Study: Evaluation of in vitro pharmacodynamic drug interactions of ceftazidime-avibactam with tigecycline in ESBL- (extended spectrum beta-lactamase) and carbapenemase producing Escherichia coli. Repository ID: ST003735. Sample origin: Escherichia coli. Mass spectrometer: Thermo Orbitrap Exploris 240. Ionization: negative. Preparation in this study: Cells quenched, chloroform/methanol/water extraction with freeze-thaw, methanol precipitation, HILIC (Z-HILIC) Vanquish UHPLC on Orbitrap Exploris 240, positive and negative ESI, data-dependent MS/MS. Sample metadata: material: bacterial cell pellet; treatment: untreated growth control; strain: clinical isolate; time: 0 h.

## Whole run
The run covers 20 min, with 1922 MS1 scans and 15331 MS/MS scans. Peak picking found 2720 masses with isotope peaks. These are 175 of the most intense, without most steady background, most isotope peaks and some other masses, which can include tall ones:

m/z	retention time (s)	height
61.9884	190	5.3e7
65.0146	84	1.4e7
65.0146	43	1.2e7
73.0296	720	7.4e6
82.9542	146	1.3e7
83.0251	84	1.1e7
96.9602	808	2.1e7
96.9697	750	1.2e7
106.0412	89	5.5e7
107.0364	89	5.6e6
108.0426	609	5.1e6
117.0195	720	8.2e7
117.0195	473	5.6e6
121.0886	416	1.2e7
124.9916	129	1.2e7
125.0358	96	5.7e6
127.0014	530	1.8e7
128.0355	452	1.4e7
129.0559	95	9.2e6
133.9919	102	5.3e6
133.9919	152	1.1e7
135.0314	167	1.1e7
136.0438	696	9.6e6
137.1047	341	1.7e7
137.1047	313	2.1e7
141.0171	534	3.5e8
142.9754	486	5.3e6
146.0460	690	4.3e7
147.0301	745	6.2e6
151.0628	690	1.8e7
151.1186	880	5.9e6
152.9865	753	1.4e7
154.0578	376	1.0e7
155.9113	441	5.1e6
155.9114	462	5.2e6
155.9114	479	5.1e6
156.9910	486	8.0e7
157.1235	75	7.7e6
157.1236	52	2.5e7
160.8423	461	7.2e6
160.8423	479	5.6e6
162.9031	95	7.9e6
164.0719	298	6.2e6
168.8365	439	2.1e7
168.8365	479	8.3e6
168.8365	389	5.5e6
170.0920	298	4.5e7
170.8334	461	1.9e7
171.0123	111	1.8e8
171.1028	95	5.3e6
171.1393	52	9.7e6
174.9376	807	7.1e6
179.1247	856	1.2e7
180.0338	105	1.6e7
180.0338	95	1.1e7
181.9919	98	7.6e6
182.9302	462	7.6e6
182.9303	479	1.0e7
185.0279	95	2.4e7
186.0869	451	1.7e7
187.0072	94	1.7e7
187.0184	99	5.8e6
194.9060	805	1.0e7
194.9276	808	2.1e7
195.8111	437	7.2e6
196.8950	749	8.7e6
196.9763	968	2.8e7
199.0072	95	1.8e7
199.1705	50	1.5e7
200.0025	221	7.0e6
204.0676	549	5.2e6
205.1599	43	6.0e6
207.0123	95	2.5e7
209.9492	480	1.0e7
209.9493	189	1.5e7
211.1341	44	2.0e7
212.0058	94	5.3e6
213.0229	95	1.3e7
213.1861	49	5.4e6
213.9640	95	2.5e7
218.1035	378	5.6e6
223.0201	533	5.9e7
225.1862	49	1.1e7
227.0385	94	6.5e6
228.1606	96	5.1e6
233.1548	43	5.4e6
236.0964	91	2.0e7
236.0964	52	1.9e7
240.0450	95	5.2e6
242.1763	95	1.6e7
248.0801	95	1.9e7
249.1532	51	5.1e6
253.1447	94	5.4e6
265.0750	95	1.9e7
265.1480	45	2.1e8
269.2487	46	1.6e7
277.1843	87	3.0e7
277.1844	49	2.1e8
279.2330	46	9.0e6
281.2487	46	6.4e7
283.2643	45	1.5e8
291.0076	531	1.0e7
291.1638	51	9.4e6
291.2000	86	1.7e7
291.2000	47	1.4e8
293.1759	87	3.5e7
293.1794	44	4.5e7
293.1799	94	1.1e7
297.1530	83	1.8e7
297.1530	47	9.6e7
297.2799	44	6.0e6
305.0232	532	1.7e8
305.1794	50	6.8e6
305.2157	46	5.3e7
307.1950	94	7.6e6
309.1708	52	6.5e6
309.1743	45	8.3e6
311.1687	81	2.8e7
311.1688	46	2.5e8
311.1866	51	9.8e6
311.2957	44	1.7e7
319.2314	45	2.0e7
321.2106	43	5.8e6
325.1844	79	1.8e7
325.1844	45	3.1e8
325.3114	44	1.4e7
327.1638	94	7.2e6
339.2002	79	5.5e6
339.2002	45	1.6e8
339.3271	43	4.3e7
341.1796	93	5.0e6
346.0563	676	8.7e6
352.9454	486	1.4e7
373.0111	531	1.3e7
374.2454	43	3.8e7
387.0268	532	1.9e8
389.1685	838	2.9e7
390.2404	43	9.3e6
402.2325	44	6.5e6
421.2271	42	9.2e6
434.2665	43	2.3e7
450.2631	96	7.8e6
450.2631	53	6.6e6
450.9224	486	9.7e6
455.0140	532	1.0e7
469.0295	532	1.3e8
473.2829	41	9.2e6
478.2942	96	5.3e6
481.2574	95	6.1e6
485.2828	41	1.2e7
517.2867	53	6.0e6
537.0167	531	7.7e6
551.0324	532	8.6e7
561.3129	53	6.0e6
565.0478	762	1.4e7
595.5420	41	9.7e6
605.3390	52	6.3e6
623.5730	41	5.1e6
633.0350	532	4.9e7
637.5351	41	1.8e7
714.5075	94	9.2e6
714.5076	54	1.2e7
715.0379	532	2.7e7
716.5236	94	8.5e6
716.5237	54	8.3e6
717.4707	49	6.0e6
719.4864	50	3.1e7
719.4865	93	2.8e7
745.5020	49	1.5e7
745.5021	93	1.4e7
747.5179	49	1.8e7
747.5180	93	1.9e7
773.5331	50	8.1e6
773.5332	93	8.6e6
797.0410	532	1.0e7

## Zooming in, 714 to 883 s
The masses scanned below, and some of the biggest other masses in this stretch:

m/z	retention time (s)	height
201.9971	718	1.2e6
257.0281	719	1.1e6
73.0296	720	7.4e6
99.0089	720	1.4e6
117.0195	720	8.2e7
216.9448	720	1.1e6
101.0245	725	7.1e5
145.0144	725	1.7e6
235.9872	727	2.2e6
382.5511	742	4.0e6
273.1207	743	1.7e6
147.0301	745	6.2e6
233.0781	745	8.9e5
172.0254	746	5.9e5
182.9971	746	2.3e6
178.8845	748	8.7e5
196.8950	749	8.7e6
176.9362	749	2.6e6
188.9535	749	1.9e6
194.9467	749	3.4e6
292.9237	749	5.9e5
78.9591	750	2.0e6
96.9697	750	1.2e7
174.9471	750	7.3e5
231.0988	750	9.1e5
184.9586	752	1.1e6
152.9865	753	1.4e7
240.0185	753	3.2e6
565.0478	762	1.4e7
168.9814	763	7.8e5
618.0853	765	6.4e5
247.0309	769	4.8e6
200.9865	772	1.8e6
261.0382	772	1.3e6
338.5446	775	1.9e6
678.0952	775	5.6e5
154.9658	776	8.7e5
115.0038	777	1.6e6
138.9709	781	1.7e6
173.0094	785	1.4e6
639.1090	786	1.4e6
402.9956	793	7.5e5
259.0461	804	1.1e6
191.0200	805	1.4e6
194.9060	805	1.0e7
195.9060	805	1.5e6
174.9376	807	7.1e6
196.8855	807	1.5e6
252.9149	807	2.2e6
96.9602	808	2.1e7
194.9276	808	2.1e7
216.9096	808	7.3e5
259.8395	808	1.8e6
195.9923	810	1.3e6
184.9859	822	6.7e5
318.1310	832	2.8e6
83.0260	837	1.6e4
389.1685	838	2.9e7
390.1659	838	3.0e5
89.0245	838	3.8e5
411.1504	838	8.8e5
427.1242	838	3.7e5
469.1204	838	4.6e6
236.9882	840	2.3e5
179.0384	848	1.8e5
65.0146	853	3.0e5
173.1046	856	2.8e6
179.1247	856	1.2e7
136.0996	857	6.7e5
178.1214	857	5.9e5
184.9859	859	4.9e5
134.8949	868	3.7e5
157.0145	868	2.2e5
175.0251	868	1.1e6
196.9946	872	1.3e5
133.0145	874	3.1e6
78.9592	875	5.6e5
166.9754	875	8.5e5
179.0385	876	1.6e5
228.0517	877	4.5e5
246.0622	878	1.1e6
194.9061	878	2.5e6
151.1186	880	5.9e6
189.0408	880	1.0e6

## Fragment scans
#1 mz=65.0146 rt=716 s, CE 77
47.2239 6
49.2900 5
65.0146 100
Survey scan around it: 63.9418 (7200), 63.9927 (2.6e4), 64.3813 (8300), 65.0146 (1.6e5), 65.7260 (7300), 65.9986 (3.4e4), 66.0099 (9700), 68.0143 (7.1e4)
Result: Best ion formula, uncertain: C3HN2-. This scan alone may not settle the call.

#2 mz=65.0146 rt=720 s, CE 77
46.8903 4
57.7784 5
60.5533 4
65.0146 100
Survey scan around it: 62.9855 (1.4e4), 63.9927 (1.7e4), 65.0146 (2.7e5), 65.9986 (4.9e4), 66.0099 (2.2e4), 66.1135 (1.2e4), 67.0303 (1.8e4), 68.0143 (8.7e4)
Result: Ion formula C3HN2-; adduct and structure open. This scan alone may not settle the call.

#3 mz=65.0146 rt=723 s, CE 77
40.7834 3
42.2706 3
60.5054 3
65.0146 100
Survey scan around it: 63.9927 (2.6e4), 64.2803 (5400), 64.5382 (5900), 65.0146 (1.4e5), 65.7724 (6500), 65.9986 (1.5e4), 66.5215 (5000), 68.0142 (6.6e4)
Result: Best ion formula, uncertain: C3HN2-. This scan alone may not settle the call.

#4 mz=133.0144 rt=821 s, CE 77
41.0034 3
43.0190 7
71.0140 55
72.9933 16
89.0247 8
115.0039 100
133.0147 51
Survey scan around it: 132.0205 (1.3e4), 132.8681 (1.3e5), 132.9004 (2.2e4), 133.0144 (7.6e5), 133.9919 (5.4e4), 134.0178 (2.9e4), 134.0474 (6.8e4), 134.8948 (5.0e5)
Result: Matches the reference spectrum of Malic acid. Formula C4H6O5, ion [M-H]-, structure O=C(O)CC(O)C(=O)O. A positional isomer or stereoisomer could give the same spectrum.
Peak assignments:
41.0034 = C2HO- (C2H4O4 lost)
43.0190 = C2H3O- (C2H2O4 lost)
71.0140 = C3H3O2- (CH2O3 lost)
72.9933 = C2HO3- (C2H4O2 lost)
89.0247 = C3H5O3- (CO2 lost)
115.0039 = C4H3O4- (H2O lost)
133.0147 = C4H5O5- precursor

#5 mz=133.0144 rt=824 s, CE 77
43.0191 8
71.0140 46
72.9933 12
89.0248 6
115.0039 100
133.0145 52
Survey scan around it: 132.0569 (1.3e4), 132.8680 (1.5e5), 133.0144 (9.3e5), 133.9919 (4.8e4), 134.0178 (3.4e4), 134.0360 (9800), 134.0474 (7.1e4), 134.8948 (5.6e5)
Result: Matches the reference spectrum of Malic acid. Formula C4H6O5, ion [M-H]-, structure O=C(O)CC(O)C(=O)O.
Peak assignments:
43.0191 = C2H3O- (C2H2O4 lost)
71.0140 = C3H3O2- (CH2O3 lost)
72.9933 = C2HO3- (C2H4O2 lost)
89.0248 = C3H5O3- (CO2 lost)
115.0039 = C4H3O4- (H2O lost)
133.0145 = C4H5O5- precursor

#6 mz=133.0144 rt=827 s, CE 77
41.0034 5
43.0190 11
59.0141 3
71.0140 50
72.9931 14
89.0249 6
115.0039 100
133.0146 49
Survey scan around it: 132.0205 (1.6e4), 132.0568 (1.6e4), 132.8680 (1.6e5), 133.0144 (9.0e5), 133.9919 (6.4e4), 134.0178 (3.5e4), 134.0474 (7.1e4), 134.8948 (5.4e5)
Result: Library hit: Malic acid; C4H6O5; [M-H]-; O=C(O)CC(O)C(=O)O.
Peak assignments:
41.0034 = C2HO- (C2H4O4 lost)
43.0190 = C2H3O- (C2H2O4 lost)
59.0141 = C2H3O2- acetate or sugar cross-ring ion
71.0140 = C3H3O2- (CH2O3 lost)
72.9931 = C2HO3- (C2H4O2 lost)
89.0249 = C3H5O3- (CO2 lost)
115.0039 = C4H3O4- (H2O lost)
133.0146 = C4H5O5- precursor

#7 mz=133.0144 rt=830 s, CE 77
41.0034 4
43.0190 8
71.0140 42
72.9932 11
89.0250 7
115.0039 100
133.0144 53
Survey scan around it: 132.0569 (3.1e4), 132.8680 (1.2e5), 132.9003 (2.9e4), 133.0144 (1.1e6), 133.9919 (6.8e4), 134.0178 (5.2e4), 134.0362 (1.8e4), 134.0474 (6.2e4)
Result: Malic acid, C4H6O5, [M-H]-, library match (level 2). SMILES O=C(O)CC(O)C(=O)O.
Peak assignments:
41.0034 = C2HO- (C2H4O4 lost)
43.0190 = C2H3O- (C2H2O4 lost)
71.0140 = C3H3O2- (CH2O3 lost)
72.9932 = C2HO3- (C2H4O2 lost)
89.0250 = C3H5O3- (CO2 lost)
115.0039 = C4H3O4- (H2O lost)
133.0144 = C4H5O5- precursor

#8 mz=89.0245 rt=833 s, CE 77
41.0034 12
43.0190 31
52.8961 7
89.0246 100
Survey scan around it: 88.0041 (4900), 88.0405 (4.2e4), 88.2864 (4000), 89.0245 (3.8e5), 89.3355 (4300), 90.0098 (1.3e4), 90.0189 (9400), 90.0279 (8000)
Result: Ion formula C3H5O3-; adduct and structure open. Estimated probability 1.00.
Peak assignments:
41.0034 = C2HO- (CH4O2 lost)
43.0190 = C2H3O- (CH2O2 lost)
89.0246 = C3H5O3- precursor

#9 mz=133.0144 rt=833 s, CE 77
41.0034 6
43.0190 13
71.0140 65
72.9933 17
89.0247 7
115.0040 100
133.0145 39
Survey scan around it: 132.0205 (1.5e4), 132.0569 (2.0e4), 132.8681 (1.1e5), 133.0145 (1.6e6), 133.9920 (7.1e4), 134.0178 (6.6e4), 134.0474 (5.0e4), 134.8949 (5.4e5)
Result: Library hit: Malic acid; C4H6O5; [M-H]-; O=C(O)CC(O)C(=O)O. A positional isomer or stereoisomer could give the same spectrum.
Peak assignments:
41.0034 = C2HO- (C2H4O4 lost)
43.0190 = C2H3O- (C2H2O4 lost)
71.0140 = C3H3O2- (CH2O3 lost)
72.9933 = C2HO3- (C2H4O2 lost)
89.0247 = C3H5O3- (CO2 lost)
115.0040 = C4H3O4- (H2O lost)
133.0145 = C4H5O5- precursor

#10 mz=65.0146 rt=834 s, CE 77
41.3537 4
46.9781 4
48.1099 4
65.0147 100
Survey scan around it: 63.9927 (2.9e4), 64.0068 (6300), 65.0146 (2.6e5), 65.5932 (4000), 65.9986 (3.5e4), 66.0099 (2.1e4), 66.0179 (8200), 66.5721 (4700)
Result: Best ion formula, uncertain: C3HN2-. This scan alone may not settle the call.

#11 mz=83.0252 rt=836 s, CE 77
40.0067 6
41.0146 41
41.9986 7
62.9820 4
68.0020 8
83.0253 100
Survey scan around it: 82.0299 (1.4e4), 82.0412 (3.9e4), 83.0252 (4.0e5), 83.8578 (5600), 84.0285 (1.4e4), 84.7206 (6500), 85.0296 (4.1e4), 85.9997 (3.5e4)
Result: Likely formula C3H4N2O ([M-H]-, ion C3H3N2O-). Estimated probability 0.97.
Structure candidates for C3H4N2O [M-H]-, most likely first:
43% N-cyanoacetamide, CC(=O)NC#N
57% other
Peak assignments:
41.9986 = CNO- (C2H3N lost)
68.0020 = C2N2O-•
83.0253 = C3H3N2O- precursor

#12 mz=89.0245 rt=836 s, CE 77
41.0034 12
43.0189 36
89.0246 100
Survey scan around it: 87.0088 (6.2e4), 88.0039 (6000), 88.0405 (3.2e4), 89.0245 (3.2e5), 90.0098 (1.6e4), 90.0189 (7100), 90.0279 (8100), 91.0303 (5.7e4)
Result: Ion formula C3H5O3-; adduct and structure open. Estimated probability 1.00.
Peak assignments:
41.0034 = C2HO- (CH4O2 lost)
43.0189 = C2H3O- (CH2O2 lost)
89.0246 = C3H5O3- precursor

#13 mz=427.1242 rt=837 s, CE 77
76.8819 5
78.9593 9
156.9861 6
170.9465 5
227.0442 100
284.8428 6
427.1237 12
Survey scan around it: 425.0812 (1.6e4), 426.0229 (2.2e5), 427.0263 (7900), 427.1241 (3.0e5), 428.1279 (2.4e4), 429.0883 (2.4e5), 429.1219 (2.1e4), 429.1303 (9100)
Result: Ranked ion formulas (unconfirmed): C13H24N4O10P- 0.48.

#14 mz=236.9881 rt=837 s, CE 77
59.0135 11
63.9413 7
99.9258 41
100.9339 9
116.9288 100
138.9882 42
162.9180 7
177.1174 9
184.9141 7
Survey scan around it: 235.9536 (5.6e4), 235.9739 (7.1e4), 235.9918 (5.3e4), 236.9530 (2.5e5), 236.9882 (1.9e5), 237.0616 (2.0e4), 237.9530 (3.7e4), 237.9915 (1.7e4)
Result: Reads as inorganic or metal-containing ion. Estimated probability 0.80. The spectrum may be mixed.

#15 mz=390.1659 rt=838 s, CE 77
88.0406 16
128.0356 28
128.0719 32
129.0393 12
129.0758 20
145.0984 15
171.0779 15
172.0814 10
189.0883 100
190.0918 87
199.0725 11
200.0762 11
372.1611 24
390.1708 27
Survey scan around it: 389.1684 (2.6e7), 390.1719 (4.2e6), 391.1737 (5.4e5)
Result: Not annotated. The spectrum may be mixed.

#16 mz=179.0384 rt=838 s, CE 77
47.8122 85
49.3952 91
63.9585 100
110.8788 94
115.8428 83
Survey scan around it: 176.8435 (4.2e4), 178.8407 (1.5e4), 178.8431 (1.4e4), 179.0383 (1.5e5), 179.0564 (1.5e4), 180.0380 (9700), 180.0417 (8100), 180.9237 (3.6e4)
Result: Best ion formula, uncertain: C6H11O4S-. This scan alone may not settle the call. Some main peaks are unassigned, so the spectrum may be mixed.

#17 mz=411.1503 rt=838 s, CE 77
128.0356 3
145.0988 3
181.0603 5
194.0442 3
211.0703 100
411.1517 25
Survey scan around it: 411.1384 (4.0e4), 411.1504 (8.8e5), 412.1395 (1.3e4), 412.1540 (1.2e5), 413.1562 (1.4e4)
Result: Likely alanyl-gamma-glutamyl-meso-diaminopimelic acid, CC(N)C(=O)NC(CCC(=O)NC(CCCC(N)C(=O)O)C(=O)O)C(=O)O or a close isomer (C15H26N4O8, [M+Na-2H]-). Another ion of the same compound would help confirm this. Estimated probability 0.70.
Peak assignments:
181.0603 = C6H10N2NaO3-
211.0703 = C7H12N2NaO4-
411.1517 = C15H24N4NaO8- precursor

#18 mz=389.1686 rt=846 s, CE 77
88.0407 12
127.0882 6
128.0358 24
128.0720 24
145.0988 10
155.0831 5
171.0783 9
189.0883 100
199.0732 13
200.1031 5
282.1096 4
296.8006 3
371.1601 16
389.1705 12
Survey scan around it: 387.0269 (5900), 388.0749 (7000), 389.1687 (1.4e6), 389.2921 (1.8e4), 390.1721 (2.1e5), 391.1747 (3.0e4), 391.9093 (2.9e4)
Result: Elutes with scan 17, and the two masses fit one molecule, C15H26N4O8, as [M+Na-2H]- there and [M-H]- here. Likely alanyl-gamma-glutamyl-meso-diaminopimelic acid, CC(N)C(=O)NC(CCC(=O)NC(CCCC(N)C(=O)O)C(=O)O)C(=O)O or a close isomer (C15H26N4O8, [M-H]-). Estimated probability 0.75.
Peak assignments:
88.0407 = C3H6NO2-
127.0882 = C6H11N2O-
128.0358 = C5H6NO3-
128.0720 = C6H10NO2-
145.0988 = C6H13N2O2-
155.0831 = C7H11N2O2-
171.0783 = C7H11N2O3-
189.0883 = C7H13N2O4-
199.0732 = C8H11N2O4-
282.1096 = C12H16N3O5-
389.1705 = C15H25N4O8- precursor

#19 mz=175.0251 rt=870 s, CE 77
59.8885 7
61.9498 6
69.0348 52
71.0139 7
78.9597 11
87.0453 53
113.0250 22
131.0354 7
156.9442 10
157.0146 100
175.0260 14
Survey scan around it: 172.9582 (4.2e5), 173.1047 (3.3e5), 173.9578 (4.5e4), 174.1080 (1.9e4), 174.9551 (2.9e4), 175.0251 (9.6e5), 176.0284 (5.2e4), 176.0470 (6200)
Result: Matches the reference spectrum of Tricarballylic acid. Formula C6H8O6, ion [M-H]-, structure O=C(O)CC(CC(=O)O)C(=O)O. A positional isomer or stereoisomer could give the same spectrum.
Peak assignments:
69.0348 = C4H5O-
71.0139 = C3H3O2-
87.0453 = C4H7O2- (C2O4 lost)
113.0250 = C5H5O3- (CH2O3 lost)
131.0354 = C5H7O4- (CO2 lost)
157.0146 = C6H5O5- (H2O lost)
175.0260 = C6H7O6- precursor

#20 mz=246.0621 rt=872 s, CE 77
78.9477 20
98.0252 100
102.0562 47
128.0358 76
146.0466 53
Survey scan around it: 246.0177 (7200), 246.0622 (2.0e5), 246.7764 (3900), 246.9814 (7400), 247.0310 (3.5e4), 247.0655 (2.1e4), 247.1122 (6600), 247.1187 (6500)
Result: Likely N(2)-Succinylglutamate, O=C(O)CCC(=O)NC(CCC(=O)O)C(=O)O (C9H13NO7, [M-H]-). Estimated probability 0.71.
Structure candidates for C9H13NO7 [M-H]-, most likely first:
71% N(2)-Succinylglutamate, O=C(O)CCC(=O)NC(CCC(=O)O)C(=O)O
29% other
Peak assignments:
98.0252 = C4H4NO2-
102.0562 = C4H8NO2-
128.0358 = C5H6NO3-
146.0466 = C5H8NO4- (piece *NC(CCC(=O)O)C(=O)O)

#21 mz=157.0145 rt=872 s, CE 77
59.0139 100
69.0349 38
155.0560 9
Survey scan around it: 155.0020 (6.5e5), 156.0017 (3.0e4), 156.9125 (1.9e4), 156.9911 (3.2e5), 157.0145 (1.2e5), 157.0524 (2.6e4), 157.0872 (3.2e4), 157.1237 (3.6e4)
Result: Comes out with scan 19, and the two masses fit one molecule, C6H8O6, as [M-H]- there and [M-H-H2O]- here. The ion is then C6H5O5-.
Peak assignments:
59.0139 = C2H3O2- (C4H2O3 lost)
69.0349 = C4H5O- (C2O4 lost)

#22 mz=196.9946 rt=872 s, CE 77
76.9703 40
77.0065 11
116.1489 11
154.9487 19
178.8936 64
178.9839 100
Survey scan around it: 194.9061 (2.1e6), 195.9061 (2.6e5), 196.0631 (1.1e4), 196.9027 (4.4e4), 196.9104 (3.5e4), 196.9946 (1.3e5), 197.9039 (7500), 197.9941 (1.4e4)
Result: Reads as inorganic or metal-containing ion. Estimated probability 0.80.

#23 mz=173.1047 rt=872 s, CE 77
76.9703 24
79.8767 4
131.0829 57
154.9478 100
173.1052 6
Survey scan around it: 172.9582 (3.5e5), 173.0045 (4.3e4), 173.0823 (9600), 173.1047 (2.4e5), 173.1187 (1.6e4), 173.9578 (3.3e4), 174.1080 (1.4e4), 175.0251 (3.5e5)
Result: Likely Arginine, NC(N)=NCCCC(N)C(=O)O (C6H14N4O2, [M-H]-). Some main peaks are unassigned, so the spectrum may be mixed. The spectrum may be mixed.

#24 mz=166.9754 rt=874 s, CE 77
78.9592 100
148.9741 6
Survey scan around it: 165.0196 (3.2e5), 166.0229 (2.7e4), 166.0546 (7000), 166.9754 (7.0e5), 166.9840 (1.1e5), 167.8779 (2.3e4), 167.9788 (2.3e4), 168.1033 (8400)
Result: Likely formula C3H5O6P ([M-H]-, ion C3H4O6P-). Estimated probability 0.94.
Structure candidates for C3H5O6P [M-H]-, most likely first:
36% Phosphoenolpyruvate, C=C(OP(=O)(O)O)C(=O)O
3% Phosphonopyruvate, O=C(O)C(=O)CP(=O)(O)O
61% other
Peak assignments:
78.9592 = O3P- (C3H4O3 lost)

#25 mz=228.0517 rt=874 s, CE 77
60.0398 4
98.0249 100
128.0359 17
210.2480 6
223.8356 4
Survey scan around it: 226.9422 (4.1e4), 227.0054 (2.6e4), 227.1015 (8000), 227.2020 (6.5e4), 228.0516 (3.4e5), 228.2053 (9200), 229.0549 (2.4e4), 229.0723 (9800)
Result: Appears at about the same time as scan 20, and the two masses fit one molecule, C9H13NO7, as [M-H]- there and [M-H-H2O]- here. The ion is then C9H10NO6-.
Structure candidates for C9H11NO6 [M-H]-, most likely first:
14% 2-(2,5-dioxopyrrolidin-1-yl)pentanedioic acid, O=C(O)CCC(C(=O)O)N1C(=O)CCC1=O
3% 3-(2,5-dioxopyrrolidin-1-yl)-4-methoxy-4-oxobutanoic acid, COC(=O)C(CC(=O)O)N1C(=O)CCC1=O
83% other
Peak assignments:
98.0249 = C4H4NO2-
128.0359 = C5H6NO3-

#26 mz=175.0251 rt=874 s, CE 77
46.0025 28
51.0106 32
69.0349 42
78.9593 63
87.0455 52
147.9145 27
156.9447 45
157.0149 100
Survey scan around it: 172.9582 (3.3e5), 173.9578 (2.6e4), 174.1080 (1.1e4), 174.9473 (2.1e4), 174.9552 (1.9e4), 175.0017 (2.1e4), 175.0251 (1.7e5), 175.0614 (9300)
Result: Ion formula C6H7O6-; adduct and structure open. This scan alone may not settle the call. Some main peaks are unassigned, so the spectrum may be mixed.

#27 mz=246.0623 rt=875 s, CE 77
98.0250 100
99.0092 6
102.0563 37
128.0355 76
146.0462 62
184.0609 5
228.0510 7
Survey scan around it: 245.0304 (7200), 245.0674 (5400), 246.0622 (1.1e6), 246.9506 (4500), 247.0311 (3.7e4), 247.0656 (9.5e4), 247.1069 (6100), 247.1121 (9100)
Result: Likely N(2)-Succinylglutamate, O=C(O)CCC(=O)NC(CCC(=O)O)C(=O)O (C9H13NO7, [M-H]-). Estimated probability 0.71.
Structure candidates for C9H13NO7 [M-H]-, most likely first:
71% N(2)-Succinylglutamate, O=C(O)CCC(=O)NC(CCC(=O)O)C(=O)O
29% other
Peak assignments:
98.0250 = C4H4NO2-
99.0092 = C4H3O3- (piece *C(=O)CCC(=O)O)
102.0563 = C4H8NO2-
128.0355 = C5H6NO3-
146.0462 = C5H8NO4- (piece *NC(CCC(=O)O)C(=O)O)
184.0609 = C8H10NO4- (CH2O3 lost)
228.0510 = C9H10NO6- (H2O lost)

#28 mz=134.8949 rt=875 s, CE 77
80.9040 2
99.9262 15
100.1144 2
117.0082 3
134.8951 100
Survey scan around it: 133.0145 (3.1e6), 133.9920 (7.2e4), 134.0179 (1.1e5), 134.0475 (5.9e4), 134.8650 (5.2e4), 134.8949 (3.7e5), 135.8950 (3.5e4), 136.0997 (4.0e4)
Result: Reads as inorganic or metal-containing ion. Estimated probability 0.65.

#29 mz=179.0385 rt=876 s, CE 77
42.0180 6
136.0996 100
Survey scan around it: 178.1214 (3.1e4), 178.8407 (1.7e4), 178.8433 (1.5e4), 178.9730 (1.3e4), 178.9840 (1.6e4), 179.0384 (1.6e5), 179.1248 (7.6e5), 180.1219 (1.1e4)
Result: Best ion formula, uncertain: C6H11O4S-. Another ion of the same compound would help confirm this. Some main peaks are unassigned, so the spectrum may be mixed. The spectrum may be mixed.

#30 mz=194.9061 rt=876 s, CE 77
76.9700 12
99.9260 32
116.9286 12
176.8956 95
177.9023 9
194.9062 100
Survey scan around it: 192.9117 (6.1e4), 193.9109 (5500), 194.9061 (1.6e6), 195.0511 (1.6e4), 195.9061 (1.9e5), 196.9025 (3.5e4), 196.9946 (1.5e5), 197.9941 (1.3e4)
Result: Reads as inorganic or metal-containing ion. Estimated probability 0.80.

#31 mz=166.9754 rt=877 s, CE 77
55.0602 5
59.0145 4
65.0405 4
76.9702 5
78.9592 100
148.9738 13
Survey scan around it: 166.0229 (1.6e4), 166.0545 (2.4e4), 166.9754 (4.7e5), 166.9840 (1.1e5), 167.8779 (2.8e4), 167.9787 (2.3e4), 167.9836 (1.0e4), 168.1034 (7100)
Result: Likely formula C3H5O6P ([M-H]-, ion C3H4O6P-). Estimated probability 0.89.
Structure candidates for C3H5O6P [M-H]-, most likely first:
21% Phosphoenolpyruvate, C=C(OP(=O)(O)O)C(=O)O
5% phosphono prop-2-eneperoxoate, C=CC(=O)OOP(=O)(O)O
5% phosphono 2-oxopropanoate, CC(=O)C(=O)OP(=O)(O)O
69% other
Peak assignments:
78.9592 = O3P- (C3H4O3 lost)

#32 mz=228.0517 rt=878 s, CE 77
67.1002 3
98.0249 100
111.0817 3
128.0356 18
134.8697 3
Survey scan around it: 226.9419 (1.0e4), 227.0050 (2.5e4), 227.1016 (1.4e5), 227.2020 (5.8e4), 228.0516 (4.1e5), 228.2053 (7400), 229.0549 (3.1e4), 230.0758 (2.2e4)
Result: Appears at about the same time as scan 20, and together they fit one molecule, C9H13NO7, as [M-H]- there and [M-H-H2O]- here. The ion is then C9H10NO6-.
Structure candidates for C9H11NO6 [M-H]-, most likely first:
14% 2-(2,5-dioxopyrrolidin-1-yl)pentanedioic acid, O=C(O)CCC(C(=O)O)N1C(=O)CCC1=O
3% 3-(2,5-dioxopyrrolidin-1-yl)-4-methoxy-4-oxobutanoic acid, COC(=O)C(CC(=O)O)N1C(=O)CCC1=O
83% other
Peak assignments:
98.0249 = C4H4NO2-
128.0356 = C5H6NO3-

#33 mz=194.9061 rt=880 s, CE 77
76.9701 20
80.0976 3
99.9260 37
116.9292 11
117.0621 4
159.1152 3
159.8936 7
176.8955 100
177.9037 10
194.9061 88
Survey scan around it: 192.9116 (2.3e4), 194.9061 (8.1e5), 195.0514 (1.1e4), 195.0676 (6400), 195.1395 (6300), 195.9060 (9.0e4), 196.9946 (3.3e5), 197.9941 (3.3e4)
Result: Reads as inorganic or metal-containing ion. Estimated probability 0.80.

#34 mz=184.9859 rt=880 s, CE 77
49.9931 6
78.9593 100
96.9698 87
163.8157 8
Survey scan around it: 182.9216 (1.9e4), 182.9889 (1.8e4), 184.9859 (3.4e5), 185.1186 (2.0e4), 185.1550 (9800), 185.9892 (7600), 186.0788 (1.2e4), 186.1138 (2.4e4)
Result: Tentatively 3-phosphoglyceric acid, O=C(O)C(O)COP(=O)(O)O or a related isomer (C3H7O7P, [M-H]-). Estimated probability 0.52.
Structure candidates for C3H7O7P [M-H]-, most likely first:
41% 3-phosphoglyceric acid, O=C(O)C(O)COP(=O)(O)O
21% 2-phosphoglyceric acid, O=C(O)C(CO)OP(=O)(O)O
38% other
Peak assignments:
78.9593 = O3P-
96.9698 = H2O4P- (C3H4O3 lost)

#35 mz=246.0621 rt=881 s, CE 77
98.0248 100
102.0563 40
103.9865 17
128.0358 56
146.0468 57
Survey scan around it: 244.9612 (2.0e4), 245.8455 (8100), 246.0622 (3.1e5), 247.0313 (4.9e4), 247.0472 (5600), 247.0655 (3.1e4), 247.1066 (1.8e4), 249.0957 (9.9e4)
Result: Likely N(2)-Succinylglutamate, O=C(O)CCC(=O)NC(CCC(=O)O)C(=O)O (C9H13NO7, [M-H]-). Estimated probability 0.71.
Structure candidates for C9H13NO7 [M-H]-, most likely first:
71% N(2)-Succinylglutamate, O=C(O)CCC(=O)NC(CCC(=O)O)C(=O)O
29% other
Peak assignments:
98.0248 = C4H4NO2-
102.0563 = C4H8NO2-
128.0358 = C5H6NO3-
146.0468 = C5H8NO4- (piece *NC(CCC(=O)O)C(=O)O)

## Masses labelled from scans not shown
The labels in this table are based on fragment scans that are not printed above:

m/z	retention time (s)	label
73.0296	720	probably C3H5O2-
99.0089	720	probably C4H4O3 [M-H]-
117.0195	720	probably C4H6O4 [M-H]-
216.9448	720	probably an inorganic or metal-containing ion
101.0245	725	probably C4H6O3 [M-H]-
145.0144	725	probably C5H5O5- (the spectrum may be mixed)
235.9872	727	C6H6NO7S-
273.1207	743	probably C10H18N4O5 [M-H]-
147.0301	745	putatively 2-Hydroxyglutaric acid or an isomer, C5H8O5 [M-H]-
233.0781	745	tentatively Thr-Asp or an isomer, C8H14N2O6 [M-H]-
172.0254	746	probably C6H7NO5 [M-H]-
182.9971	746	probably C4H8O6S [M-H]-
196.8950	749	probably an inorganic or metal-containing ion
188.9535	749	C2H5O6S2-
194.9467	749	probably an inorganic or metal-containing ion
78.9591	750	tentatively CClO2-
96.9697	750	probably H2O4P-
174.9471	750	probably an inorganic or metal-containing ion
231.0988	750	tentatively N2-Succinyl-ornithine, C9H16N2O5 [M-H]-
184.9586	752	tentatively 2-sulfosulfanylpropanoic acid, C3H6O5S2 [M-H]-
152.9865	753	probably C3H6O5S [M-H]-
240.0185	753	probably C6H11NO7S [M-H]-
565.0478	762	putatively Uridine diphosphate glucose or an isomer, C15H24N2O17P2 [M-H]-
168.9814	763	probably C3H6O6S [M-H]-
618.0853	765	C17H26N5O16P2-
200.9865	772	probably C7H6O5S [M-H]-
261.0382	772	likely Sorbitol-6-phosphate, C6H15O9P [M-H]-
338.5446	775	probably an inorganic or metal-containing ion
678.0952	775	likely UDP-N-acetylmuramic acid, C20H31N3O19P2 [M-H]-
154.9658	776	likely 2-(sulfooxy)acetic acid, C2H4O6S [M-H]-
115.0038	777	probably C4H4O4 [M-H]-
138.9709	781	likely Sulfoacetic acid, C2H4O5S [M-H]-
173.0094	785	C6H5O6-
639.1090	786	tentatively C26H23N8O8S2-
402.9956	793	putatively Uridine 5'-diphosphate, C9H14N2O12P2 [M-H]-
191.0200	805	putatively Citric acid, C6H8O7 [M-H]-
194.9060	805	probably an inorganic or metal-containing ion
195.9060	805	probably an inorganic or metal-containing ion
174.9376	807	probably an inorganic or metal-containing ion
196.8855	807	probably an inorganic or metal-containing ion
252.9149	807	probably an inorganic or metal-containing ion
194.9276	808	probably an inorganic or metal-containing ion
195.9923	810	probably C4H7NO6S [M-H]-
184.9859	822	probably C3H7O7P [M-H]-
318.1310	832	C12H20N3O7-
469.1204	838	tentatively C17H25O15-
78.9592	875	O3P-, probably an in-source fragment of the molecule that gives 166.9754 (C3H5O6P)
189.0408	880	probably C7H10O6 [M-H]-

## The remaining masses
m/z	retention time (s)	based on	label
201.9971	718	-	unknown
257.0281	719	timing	probably [2M+Na-2H]- of the molecule that gives 117.0195 (C4H6O4)
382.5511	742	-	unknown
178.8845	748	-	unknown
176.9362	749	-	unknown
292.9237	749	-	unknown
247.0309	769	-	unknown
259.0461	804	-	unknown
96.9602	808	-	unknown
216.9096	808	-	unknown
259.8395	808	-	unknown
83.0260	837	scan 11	probably C3H4N2O [M-H]-
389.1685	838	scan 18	likely alanyl-gamma-glutamyl-meso-diaminopimelic acid or an isomer, C15H26N4O8 [M-H]-
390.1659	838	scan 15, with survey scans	probably an isotope peak of 389.1685
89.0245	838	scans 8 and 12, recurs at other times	C3H5O3- (perhaps background, or a peak's tail)
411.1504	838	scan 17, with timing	probably [M+Na-2H]- of the molecule that gives 389.1685 (C15H26N4O8)
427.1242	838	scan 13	unknown
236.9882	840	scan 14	probably an inorganic or metal-containing ion
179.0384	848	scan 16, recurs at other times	tentatively C6H11O4S- (the spectrum may be mixed) (perhaps background, or a peak's tail)
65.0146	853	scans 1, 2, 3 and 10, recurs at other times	tentatively C3HN2- (perhaps background, or a peak's tail)
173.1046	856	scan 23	likely Arginine, C6H14N4O2 [M-H]- (the spectrum may be mixed)
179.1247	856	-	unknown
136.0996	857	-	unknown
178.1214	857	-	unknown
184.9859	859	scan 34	tentatively 3-phosphoglyceric acid or an isomer, C3H7O7P [M-H]-
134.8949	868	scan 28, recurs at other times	probably an inorganic or metal-containing ion (perhaps background, or a peak's tail)
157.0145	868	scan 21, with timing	probably [M-H-H2O]- of the molecule that gives 175.0251 (putatively Tricarballylic acid)
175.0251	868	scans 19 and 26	putatively Tricarballylic acid, C6H8O6 [M-H]-
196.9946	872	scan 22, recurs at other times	probably an inorganic or metal-containing ion (perhaps background, or a peak's tail)
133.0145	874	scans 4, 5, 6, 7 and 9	putatively Malic acid, C4H6O5 [M-H]-
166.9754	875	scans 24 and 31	probably C3H5O6P [M-H]-
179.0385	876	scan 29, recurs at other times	tentatively C6H11O4S- (the spectrum may be mixed) (perhaps background, or a peak's tail)
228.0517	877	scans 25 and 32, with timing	probably [M-H-H2O]- of the molecule that gives 246.0622 (likely N(2)-Succinylglutamate)
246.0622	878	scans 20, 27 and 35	likely N(2)-Succinylglutamate, C9H13NO7 [M-H]-
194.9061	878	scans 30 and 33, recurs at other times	probably an inorganic or metal-containing ion (perhaps background, or a peak's tail)
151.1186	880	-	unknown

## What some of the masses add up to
- At 720 s, 2 masses probably come from one molecule, C4H6O4: 117.0195 [M-H]- and 257.0281 [2M+Na-2H]-.
- At 838 s, 2 masses probably come from one molecule, likely alanyl-gamma-glutamyl-meso-diaminopimelic acid or an isomer (C15H26N4O8): 389.1685 [M-H]- and 411.1504 [M+Na-2H]-.
- At 868 s, 2 masses probably come from one molecule, putatively Tricarballylic acid (C6H8O6): 175.0251 [M-H]- and 157.0145 [M-H-H2O]-.
- At 875 s, 2 masses probably come from one molecule, C3H5O6P: 166.9754 [M-H]- and 78.9592 fragment.
- At 878 s, 2 masses probably come from one molecule, likely N(2)-Succinylglutamate (C9H13NO7): 246.0622 [M-H]- and 228.0517 [M-H-H2O]-.